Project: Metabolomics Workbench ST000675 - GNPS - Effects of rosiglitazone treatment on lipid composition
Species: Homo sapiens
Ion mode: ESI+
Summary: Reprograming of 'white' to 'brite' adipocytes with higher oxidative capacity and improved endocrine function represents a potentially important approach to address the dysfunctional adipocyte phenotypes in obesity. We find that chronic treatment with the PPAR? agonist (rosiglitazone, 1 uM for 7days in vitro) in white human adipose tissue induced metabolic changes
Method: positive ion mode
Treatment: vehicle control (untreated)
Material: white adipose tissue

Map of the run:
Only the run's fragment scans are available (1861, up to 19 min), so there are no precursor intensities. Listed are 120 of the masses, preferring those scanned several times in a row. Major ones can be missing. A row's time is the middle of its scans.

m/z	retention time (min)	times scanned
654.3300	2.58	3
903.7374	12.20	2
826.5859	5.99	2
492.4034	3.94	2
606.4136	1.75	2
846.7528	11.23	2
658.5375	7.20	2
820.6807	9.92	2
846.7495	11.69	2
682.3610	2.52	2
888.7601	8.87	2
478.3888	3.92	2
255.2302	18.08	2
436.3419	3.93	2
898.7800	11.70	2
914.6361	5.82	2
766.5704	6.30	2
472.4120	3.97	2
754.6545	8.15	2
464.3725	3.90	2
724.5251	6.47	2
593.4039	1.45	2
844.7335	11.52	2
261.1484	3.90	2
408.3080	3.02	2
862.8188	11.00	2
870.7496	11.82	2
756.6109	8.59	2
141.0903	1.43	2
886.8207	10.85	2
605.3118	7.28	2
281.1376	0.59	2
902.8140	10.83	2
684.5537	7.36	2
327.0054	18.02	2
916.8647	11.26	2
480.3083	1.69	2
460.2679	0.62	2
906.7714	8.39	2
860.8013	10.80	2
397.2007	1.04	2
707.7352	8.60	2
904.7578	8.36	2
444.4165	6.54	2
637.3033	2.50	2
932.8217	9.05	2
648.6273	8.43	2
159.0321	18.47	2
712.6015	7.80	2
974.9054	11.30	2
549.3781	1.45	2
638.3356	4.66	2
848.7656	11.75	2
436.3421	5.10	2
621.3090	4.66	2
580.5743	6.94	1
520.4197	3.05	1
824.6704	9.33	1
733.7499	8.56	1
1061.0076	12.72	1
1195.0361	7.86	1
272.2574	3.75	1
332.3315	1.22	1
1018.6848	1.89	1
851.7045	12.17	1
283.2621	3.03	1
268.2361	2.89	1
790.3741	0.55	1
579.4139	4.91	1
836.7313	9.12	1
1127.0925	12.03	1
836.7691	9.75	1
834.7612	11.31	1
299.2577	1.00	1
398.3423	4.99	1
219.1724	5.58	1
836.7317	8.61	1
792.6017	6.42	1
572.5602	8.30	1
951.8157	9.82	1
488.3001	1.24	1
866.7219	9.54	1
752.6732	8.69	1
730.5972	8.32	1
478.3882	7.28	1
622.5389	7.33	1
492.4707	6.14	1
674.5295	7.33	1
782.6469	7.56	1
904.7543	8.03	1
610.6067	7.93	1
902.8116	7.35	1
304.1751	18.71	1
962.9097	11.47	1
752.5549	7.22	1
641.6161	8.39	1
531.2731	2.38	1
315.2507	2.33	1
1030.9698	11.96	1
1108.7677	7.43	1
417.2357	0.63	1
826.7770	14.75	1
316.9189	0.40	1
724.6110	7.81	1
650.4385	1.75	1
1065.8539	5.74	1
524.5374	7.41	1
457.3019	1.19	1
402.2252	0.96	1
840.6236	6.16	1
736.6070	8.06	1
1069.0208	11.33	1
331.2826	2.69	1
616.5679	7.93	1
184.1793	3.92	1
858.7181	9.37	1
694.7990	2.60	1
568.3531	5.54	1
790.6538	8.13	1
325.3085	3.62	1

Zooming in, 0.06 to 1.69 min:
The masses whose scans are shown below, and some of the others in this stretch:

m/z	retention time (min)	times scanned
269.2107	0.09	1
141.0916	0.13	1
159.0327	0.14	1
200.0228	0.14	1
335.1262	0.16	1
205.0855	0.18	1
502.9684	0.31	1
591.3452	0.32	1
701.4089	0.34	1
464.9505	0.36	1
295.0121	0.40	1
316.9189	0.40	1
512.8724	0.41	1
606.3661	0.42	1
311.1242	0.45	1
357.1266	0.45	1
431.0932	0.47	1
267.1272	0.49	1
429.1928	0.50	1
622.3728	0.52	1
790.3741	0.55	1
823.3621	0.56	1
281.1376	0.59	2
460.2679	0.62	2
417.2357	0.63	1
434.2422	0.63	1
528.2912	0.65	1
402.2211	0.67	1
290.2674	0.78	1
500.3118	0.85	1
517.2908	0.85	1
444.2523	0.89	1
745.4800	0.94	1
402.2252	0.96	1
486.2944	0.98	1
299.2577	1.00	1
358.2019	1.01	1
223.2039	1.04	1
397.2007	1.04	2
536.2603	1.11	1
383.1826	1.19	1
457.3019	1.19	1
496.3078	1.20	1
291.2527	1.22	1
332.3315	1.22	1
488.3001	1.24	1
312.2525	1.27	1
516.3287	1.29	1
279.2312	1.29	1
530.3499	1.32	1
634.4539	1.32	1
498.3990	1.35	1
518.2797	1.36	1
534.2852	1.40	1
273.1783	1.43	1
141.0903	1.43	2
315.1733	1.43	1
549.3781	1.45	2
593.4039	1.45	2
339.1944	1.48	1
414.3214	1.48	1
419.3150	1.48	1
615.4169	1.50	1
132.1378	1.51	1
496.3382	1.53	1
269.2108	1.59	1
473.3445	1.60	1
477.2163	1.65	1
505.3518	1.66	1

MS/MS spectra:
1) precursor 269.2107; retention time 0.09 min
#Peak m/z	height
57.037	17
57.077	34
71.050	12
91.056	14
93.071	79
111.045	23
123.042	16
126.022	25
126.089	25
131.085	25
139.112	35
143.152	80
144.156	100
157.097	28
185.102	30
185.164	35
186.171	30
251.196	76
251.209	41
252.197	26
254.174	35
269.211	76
Ion formula probably C16H29O3+. The call may need more than this one scan.

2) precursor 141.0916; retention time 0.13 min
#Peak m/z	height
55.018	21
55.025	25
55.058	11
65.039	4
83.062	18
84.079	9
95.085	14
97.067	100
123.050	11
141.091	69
Ion formula probably C8H13O2+. Another ion of the same compound would help confirm this.

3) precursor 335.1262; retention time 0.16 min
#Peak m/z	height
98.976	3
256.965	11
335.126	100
Ion formula C19H20NaO4+; adduct and structure open. Another ion of the same compound would help confirm this.

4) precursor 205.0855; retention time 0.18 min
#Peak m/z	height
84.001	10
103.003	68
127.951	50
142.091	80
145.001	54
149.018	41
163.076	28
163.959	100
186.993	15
Precursor loses C2H2O to 163.076. No confident formula. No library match.

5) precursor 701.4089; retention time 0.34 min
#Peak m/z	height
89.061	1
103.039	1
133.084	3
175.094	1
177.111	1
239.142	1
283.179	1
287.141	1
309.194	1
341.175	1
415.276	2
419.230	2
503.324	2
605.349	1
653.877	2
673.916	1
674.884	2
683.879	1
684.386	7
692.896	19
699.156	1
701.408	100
Precursor loses NH3 to 684.386. Small ions: 89.061 C4H9O2+. No confident formula. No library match.

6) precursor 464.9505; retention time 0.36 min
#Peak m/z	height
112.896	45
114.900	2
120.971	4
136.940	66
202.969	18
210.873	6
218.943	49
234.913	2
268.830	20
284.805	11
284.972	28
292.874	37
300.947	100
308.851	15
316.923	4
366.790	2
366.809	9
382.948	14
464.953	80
Likely inorganic or metal-containing ion.

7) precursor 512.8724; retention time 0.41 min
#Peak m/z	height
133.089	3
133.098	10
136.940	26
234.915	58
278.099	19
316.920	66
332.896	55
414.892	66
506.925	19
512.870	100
Likely inorganic or metal-containing ion.

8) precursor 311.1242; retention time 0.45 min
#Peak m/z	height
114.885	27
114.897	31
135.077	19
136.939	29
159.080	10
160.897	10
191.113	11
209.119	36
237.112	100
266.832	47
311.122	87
Ion formula probably C19H19O4+. The call may need more than this one scan.

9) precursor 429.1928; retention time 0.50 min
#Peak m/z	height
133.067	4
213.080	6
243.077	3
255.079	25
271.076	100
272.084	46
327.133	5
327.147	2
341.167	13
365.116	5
Tentative formulas, best first: C22H29N4O3S+ 0.08. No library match.

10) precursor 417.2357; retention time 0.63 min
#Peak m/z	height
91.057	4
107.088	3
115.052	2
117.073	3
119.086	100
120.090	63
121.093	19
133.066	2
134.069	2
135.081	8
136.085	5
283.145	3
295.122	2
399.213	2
Small ions: 135.081 C9H11O+, 119.086 C9H11+. No confident formula. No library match.

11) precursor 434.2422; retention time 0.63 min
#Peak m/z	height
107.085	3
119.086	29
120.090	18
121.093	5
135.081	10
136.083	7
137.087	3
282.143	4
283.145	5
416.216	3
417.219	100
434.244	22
Precursor loses NH3 to 417.219. Tentative formulas, best first: C26H32N3O3+ 0.88. The first would be C26H31N3O3 as [M+H]+. Under C26H32N3O3+: assigned ions: 417.219 C26H29N2O3+, 283.145 C17H19N2O2+, 135.081 C9H11O+, 119.086 C9H11+. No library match.

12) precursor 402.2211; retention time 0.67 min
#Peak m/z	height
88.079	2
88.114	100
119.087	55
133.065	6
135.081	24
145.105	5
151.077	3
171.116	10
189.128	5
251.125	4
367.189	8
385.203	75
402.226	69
Small ions: 171.116 C13H15+, 135.081 C9H11O+, 119.087 C9H11+. No confident formula. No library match.

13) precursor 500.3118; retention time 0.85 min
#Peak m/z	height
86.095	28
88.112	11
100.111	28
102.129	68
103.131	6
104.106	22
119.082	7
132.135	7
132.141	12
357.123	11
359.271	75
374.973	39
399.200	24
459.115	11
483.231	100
Small ions: 104.106 C5H14NO+, 100.111 C6H14N+, 88.112 C5H14N+, 86.095 C5H12N+. No confident formula. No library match.

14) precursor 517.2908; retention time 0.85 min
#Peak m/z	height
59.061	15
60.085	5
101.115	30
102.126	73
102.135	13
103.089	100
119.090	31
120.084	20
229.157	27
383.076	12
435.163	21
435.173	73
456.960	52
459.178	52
Small ions: 102.126 C6H16N+, 59.061 C2H7N2+. No confident formula. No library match.

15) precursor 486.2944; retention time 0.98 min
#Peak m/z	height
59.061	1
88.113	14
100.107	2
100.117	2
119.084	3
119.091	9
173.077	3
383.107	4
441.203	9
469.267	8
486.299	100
Precursor loses NH3 to 469.267. Small ions: 88.113 C5H14N+, 59.061 C2H7N2+. No confident formula. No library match.

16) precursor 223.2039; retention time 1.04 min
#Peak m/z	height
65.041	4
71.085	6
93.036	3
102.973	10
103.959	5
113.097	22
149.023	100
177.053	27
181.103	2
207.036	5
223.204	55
Small ions: 71.085 C5H11+. No confident formula. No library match.

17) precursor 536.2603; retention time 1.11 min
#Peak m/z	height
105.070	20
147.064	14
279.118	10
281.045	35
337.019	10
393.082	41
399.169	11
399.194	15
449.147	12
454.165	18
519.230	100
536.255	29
Small ions: 105.070 C8H9+. Tentative formulas, best first: C26H38N3O9+ 0.15. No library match.

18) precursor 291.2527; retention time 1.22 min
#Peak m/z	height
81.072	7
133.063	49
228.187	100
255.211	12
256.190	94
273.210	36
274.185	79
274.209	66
Ion formula probably C17H31N4+. Another ion of the same compound would help confirm this.

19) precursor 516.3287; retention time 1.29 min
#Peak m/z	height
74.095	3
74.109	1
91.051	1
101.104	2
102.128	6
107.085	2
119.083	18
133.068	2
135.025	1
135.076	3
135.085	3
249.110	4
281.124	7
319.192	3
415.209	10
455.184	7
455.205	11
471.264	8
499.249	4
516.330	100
Small ions: 107.085 C8H11+, 102.128 C6H16N+, 74.095 C4H12N+. No confident formula. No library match.

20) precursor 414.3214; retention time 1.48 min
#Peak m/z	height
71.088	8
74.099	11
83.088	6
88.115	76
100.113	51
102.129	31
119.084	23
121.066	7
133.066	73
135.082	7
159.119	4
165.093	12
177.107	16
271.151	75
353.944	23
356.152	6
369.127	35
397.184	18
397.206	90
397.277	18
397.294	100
Precursor loses NH3 to 397.294. Small ions: 100.113 C6H14N+. No confident formula. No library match.

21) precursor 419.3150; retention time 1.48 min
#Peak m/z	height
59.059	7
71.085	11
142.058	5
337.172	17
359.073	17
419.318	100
Ion formula probably C26H43O4+.

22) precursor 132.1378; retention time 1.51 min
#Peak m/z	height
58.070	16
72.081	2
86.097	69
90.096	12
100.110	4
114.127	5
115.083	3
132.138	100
C7H18NO+; most likely C7H17NO as [M+H]+. No structure assigned.
Peaks: m/z 86.097 C5H12N+ loss of C2H6O | m/z 114.127 C7H16N+ loss of H2O | m/z 132.138 C7H18NO+ (precursor)

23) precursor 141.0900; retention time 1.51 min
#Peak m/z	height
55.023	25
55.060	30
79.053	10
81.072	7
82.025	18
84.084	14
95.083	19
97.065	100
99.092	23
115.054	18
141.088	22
Ion formula C8H13O2+; adduct and structure open. A better scan would help confirm this.

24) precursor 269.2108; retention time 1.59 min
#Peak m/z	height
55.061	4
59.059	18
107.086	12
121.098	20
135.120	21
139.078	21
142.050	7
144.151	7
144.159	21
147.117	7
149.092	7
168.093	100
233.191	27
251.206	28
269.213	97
Ion formula probably C16H29O3+. The call may need more than this one scan.

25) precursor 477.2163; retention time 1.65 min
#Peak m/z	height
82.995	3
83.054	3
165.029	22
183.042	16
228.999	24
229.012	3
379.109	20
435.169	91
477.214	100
Ion formula probably C22H39O7P2+.
Peaks: m/z 379.109 C15H25O7P2+ loss of C7H14 | m/z 435.169 C19H33O7P2+ loss of C3H6 | m/z 477.214 C22H39O7P2+ (precursor)

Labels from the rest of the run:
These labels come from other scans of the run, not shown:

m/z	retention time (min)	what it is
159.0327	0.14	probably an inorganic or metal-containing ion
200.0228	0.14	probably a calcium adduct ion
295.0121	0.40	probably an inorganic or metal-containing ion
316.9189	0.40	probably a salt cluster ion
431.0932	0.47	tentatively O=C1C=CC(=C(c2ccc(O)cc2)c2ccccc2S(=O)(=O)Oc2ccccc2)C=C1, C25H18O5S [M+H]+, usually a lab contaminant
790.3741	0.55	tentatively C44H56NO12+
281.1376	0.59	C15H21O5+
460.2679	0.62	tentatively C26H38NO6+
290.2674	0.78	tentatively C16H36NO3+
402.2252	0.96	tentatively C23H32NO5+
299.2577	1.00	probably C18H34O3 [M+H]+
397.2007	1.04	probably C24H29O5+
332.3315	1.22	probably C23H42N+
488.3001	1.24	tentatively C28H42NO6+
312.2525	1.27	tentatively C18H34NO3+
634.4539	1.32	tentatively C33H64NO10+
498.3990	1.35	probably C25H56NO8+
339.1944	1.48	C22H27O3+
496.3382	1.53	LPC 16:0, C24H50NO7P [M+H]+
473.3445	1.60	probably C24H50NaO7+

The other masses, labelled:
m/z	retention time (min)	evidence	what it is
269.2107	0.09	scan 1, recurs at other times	tentatively C16H29O3+ (perhaps background, or a peak's tail)
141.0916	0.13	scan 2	tentatively C8H13O2+
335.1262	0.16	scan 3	probably C19H20NaO4+
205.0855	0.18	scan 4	unassigned
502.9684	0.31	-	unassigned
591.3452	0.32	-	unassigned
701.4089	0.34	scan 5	unassigned
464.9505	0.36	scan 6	probably an inorganic or metal-containing ion
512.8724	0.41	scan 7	probably an inorganic or metal-containing ion
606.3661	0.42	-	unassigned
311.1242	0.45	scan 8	tentatively C19H19O4+
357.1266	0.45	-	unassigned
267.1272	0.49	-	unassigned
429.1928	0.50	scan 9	unassigned
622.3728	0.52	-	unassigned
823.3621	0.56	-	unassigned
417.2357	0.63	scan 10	unassigned
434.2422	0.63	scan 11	unassigned
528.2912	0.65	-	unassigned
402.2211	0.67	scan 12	unassigned
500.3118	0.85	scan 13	unassigned
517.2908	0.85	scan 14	unassigned
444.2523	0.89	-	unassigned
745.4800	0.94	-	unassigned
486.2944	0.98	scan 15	unassigned
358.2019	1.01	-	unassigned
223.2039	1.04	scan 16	unassigned
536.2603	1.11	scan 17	unassigned
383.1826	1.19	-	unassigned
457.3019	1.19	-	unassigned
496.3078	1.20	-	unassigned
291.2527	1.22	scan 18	tentatively C17H31N4+
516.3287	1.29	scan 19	unassigned
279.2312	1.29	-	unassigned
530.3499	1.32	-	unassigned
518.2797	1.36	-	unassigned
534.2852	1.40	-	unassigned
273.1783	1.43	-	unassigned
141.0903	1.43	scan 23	probably C8H13O2+
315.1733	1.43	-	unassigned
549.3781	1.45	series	probably an ethoxylated polymer, in a series 44.026 Da apart in neutral mass
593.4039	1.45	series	probably an ethoxylated polymer, in a series 44.026 Da apart in neutral mass
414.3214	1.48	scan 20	unassigned
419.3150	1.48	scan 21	tentatively C26H43O4+
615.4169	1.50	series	probably an ethoxylated polymer, in a series 44.026 Da apart in neutral mass
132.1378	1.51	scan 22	probably C7H17NO [M+H]+
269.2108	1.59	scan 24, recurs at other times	tentatively C16H29O3+ (perhaps background, or a peak's tail)
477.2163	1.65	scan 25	tentatively C22H39O7P2+
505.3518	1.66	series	probably an ethoxylated polymer, in a series 44.026 Da apart in neutral mass